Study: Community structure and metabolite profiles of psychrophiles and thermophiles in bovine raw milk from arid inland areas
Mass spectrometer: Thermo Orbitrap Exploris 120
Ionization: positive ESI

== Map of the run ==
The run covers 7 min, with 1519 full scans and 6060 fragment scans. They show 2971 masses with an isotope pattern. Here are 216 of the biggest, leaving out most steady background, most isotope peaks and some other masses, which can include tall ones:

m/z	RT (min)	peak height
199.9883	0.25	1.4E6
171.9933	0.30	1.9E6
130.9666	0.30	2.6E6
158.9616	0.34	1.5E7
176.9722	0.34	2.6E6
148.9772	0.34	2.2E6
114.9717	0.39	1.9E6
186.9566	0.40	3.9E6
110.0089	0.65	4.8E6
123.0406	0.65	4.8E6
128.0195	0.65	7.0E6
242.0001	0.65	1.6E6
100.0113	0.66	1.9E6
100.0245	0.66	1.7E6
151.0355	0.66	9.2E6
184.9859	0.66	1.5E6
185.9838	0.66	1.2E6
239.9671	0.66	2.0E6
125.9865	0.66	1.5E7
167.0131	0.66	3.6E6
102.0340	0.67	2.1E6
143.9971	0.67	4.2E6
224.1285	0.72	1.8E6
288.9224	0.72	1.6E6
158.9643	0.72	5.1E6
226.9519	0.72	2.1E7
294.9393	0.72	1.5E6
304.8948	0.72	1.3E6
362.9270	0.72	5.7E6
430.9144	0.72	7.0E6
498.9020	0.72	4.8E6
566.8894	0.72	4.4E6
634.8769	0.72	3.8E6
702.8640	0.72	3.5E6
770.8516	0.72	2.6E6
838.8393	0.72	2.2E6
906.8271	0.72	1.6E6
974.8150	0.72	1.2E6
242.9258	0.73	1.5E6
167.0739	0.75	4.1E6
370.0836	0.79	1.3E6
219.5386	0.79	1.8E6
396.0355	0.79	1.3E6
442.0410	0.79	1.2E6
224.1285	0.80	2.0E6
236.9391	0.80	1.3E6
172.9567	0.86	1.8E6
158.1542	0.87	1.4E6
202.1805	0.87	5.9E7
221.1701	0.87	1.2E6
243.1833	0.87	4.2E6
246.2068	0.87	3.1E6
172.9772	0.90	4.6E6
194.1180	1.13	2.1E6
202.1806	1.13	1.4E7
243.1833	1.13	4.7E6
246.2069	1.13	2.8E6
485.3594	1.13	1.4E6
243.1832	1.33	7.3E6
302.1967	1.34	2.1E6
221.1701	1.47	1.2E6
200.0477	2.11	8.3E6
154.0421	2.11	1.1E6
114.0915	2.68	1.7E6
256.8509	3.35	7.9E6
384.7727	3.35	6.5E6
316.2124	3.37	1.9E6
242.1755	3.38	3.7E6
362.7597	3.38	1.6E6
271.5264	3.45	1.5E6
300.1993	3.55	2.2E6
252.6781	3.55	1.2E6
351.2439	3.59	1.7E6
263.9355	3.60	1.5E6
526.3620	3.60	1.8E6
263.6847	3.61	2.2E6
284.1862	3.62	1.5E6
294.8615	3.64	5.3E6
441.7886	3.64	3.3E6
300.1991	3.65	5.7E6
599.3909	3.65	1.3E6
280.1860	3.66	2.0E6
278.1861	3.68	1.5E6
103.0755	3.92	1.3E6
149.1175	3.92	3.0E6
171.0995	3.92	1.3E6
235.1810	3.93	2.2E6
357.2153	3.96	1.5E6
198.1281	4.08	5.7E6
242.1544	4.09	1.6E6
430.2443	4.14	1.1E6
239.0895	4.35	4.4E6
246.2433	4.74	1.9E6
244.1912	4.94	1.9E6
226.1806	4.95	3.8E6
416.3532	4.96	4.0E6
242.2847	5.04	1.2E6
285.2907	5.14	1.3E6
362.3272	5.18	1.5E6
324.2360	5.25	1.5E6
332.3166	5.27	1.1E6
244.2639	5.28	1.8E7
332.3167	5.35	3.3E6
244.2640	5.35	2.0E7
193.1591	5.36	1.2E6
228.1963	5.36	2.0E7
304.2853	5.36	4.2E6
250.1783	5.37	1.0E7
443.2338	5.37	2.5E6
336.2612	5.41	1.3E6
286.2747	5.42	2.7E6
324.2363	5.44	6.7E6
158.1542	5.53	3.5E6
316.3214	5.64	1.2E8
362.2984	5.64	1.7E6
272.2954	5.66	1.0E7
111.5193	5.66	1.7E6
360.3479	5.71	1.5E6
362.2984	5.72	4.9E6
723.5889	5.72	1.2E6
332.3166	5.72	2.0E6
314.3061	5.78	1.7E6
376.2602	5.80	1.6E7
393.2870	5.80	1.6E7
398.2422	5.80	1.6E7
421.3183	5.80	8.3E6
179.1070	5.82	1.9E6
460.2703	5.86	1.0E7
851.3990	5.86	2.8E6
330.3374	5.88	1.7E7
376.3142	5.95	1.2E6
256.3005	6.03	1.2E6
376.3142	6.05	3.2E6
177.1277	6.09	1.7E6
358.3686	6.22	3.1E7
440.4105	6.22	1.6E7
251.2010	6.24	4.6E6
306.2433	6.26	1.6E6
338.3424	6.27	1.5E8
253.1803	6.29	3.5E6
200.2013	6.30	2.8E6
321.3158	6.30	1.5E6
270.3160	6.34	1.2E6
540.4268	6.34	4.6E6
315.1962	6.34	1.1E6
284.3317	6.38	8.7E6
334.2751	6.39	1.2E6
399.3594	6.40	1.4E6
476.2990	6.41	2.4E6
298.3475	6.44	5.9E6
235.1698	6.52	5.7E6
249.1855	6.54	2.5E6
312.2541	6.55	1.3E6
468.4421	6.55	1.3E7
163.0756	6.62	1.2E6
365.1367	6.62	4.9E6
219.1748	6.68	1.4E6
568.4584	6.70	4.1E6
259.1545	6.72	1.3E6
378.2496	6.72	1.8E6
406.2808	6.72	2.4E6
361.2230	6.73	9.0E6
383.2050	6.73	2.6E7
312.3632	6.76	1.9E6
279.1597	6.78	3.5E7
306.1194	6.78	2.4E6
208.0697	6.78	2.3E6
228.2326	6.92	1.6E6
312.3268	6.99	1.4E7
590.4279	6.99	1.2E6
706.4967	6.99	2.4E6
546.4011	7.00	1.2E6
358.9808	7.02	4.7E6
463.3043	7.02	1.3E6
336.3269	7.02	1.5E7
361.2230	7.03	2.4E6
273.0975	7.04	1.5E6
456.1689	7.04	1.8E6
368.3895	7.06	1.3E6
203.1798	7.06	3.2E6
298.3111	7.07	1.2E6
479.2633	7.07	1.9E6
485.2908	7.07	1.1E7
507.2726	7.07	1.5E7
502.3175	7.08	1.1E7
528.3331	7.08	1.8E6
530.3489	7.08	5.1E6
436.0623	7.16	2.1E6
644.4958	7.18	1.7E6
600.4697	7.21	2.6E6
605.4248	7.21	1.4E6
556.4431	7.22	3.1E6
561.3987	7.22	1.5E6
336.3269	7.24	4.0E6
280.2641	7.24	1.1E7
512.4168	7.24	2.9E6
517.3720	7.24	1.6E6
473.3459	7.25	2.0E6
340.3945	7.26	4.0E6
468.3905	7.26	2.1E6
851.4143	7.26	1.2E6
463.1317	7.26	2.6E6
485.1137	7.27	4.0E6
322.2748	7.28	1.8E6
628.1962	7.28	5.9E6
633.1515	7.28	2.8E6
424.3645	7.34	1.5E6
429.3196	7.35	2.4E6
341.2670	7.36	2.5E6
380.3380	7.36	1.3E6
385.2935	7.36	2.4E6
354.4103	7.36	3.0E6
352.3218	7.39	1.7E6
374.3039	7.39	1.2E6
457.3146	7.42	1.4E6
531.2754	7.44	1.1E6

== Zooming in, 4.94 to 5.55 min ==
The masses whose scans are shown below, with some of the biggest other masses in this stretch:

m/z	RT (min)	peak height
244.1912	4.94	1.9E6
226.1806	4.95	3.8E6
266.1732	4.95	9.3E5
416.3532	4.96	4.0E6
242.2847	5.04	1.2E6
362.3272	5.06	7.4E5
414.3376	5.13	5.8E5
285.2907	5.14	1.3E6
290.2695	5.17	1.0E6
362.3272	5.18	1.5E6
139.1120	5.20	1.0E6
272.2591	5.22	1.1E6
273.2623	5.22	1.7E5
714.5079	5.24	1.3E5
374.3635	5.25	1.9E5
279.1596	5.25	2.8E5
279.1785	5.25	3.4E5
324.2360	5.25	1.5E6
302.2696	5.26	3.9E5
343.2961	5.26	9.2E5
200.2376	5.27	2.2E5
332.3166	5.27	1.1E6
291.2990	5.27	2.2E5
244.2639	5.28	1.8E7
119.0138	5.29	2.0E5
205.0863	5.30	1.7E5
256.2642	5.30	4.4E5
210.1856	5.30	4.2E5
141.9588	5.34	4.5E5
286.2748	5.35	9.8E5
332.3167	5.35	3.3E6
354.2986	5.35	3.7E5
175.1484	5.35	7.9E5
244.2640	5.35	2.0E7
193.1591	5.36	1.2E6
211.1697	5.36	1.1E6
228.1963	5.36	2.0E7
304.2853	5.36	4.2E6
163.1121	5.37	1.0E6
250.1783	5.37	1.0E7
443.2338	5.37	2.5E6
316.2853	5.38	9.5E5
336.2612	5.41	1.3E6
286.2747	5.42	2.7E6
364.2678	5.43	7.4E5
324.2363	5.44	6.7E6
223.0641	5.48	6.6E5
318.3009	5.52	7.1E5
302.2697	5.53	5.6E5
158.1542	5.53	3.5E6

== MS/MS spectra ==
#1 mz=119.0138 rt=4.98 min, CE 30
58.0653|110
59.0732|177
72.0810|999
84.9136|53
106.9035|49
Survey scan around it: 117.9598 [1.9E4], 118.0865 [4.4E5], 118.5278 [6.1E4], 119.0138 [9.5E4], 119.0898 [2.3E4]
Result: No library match. Formula: undetermined. The spectrum may be mixed.

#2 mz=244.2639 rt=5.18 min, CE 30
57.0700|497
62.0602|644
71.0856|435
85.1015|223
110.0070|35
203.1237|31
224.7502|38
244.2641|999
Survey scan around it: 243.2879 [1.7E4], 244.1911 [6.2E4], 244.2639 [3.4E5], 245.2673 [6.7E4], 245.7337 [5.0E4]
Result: The ion is C15H34NO+.

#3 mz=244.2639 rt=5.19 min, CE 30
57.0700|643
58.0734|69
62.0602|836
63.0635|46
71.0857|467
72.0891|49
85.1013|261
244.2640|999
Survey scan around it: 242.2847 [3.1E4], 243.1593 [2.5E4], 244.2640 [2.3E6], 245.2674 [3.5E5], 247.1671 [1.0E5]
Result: The ion is C15H34NO+.

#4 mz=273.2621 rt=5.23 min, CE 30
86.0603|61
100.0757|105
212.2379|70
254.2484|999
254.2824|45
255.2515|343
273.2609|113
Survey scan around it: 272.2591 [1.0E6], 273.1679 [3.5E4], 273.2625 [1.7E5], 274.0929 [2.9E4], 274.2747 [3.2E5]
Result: Tentative composition C16H34NO2+. What was isolated is the M+1 isotope of that ion.

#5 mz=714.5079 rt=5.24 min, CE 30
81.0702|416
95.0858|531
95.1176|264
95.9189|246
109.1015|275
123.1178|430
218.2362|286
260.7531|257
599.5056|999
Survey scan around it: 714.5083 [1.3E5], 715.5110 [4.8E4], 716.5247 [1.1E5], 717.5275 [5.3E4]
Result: The ion is C39H73NO8P+.

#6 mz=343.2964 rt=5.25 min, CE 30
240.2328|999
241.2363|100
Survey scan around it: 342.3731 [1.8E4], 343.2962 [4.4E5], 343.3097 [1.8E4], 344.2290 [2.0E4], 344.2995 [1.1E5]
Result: The ion is C19H39N2O3+.

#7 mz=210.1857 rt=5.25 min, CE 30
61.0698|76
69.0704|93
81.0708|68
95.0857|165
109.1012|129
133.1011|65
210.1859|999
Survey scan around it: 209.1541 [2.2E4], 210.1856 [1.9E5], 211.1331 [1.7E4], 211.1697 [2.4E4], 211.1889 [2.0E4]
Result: The ion is C13H24NO+.

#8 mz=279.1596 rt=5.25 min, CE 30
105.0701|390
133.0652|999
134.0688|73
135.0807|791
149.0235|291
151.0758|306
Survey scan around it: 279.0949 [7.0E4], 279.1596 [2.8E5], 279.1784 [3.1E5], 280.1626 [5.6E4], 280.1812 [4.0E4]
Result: Fragment formulas: 151.0758 C9H11O2+, 149.0235 C8H5O3+, 135.0807 C9H11O+, 133.0652 C9H9O+, 105.0701 C8H9+. Likely formula C16H22O4 ([M+H]+, ion C16H23O4+).

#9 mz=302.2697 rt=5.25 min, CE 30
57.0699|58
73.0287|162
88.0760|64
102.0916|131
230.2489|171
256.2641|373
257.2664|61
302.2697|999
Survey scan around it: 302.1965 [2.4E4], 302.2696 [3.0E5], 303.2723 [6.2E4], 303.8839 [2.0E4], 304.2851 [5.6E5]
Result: Fragment formulas: 256.2641 C16H34NO+, 230.2489 C14H32NO+, 102.0916 C5H12NO+, 88.0760 C4H10NO+, 73.0287 C3H5O2+, 57.0699 C4H9+. Likely formula C17H35NO3 ([M+H]+, ion C17H36NO3+).

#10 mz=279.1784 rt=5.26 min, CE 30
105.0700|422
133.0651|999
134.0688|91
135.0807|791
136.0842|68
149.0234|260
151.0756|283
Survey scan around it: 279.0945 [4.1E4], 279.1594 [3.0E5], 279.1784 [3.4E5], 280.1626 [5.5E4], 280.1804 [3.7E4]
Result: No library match. Candidate ion formulas, none certain: C17H27OS+, score 0.22. By mass alone: 135.0807 C9H11O+, 105.0700 C8H9+. The spectrum may be mixed.

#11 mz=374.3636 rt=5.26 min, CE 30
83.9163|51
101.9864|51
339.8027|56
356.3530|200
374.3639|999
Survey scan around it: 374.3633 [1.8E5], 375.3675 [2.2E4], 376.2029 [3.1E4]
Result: The ion is C22H48NO3+.

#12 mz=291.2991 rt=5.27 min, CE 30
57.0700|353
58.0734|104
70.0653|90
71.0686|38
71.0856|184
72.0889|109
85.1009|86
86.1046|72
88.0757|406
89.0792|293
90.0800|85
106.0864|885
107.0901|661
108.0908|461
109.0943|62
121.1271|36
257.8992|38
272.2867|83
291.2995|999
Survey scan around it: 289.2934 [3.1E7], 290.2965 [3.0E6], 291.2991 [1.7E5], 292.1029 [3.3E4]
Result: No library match. Formula: undetermined. By mass alone: 106.0864 C4H12NO2+, 88.0757 C4H10NO+, 71.0856 C5H11+, 70.0653 C4H8N+, 57.0700 C4H9+.

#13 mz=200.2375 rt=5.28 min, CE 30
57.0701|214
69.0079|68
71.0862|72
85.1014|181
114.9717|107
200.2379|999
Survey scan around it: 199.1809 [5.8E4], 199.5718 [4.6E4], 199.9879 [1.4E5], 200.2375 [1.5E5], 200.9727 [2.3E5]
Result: The ion is C13H30N+. Class: Organonitrogen compounds.

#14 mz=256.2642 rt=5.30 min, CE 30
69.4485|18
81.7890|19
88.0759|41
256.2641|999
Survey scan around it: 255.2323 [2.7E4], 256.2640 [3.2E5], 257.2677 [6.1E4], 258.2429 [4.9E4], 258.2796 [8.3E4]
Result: Likely formula C16H33NO ([M+H]+, ion C16H34NO+). A better scan would help confirm this.
Structure candidates for C16H33NO [M+H]+, most likely first:
  0.11 Palmitamide, CCCCCCCCCCCCCCCC(N)=O
  0.89 none of these

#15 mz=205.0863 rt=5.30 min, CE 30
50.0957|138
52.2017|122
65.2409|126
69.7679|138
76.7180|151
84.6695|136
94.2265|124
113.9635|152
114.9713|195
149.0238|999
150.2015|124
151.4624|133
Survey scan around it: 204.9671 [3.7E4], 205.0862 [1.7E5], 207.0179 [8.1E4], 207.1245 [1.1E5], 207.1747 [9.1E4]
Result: The ion is C12H13O3+. Some main peaks are unassigned, so the spectrum may be mixed.

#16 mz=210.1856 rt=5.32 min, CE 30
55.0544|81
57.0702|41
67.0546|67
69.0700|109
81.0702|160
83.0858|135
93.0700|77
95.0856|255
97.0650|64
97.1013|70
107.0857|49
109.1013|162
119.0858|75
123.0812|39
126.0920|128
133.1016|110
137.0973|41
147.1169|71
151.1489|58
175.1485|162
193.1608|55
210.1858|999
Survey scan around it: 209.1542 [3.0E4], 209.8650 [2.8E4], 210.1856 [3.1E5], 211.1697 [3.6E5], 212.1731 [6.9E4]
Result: Assigned product ions: 175.1485 C13H19+, 95.0856 C7H11+. The ion is C13H24NO+.

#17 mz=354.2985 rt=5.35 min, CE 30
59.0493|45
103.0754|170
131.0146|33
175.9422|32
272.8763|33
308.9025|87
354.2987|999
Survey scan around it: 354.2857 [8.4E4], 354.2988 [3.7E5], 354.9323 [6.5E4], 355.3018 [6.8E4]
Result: Likely formula C19H41NO3 ([M+Na]+, ion C19H41NNaO3+). Another ion of the same compound would help confirm this.

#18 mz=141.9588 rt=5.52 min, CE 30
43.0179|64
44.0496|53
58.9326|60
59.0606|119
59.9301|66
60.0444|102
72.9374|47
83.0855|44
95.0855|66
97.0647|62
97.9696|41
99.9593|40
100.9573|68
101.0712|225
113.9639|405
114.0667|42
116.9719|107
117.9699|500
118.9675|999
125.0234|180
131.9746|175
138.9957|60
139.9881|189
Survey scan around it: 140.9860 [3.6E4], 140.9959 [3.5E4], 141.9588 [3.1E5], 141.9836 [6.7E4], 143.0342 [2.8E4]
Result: Likely inorganic or metal-containing ion.

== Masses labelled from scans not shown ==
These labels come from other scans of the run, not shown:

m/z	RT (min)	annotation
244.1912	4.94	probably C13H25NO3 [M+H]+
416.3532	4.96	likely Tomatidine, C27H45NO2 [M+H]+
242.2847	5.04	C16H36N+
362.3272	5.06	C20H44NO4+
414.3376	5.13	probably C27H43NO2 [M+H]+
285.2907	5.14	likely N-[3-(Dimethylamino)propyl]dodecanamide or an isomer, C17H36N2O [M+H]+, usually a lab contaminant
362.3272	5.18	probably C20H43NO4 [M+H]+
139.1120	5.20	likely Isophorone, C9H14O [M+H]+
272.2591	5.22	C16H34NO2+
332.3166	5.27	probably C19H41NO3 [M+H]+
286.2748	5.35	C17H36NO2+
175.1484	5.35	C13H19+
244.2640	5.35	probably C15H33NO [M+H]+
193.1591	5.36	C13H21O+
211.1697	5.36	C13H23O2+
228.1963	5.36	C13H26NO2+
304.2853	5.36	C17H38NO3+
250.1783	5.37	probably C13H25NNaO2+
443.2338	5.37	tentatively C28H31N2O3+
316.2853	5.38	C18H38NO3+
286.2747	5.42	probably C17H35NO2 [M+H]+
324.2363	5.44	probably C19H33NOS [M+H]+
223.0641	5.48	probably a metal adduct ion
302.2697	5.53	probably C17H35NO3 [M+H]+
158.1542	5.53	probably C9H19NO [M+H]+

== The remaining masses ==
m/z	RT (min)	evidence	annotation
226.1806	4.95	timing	probably [M+H-H2O]+ of the molecule that gives 244.1912 (C13H25NO3)
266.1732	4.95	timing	probably [M+Na]+ of the molecule that gives 244.1912 (C13H25NO3)
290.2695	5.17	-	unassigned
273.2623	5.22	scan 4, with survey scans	probably an isotope peak of 272.2591
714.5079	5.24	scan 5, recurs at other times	C39H73NO8P+ (perhaps background, or a peak's tail)
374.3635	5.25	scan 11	C22H48NO3+
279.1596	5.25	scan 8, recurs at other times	probably C16H22O4 [M+H]+ (perhaps background, or a peak's tail)
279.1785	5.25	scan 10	unassigned
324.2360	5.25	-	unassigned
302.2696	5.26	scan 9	probably C17H35NO3 [M+H]+
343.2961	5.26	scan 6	C19H39N2O3+
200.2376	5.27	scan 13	C13H30N+
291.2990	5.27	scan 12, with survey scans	probably an isotope peak of 288.2901
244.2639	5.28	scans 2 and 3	C15H34NO+
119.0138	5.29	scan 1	unassigned
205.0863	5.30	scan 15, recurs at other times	probably C12H13O3+ (the spectrum may be mixed) (perhaps background, or a peak's tail)
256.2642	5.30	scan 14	probably C16H33NO [M+H]+
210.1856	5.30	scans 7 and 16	C13H24NO+
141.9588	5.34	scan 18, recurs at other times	probably an inorganic or metal-containing ion (perhaps background, or a peak's tail)
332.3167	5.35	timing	probably [M+H]+ of the molecule that gives 354.2986 (C19H41NO3)
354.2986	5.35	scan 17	probably C19H41NO3 [M+Na]+
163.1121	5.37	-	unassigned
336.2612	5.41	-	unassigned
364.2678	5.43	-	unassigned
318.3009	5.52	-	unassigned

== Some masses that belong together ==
- At 4.94 min, 3 masses probably come from one molecule, C13H25NO3: 244.1912 [M+H]+, 266.1732 [M+Na]+ and 226.1806 [M+H-H2O]+.
- At 5.35 min, 2 masses probably come from one molecule, C19H41NO3: 354.2986 [M+Na]+ and 332.3167 [M+H]+.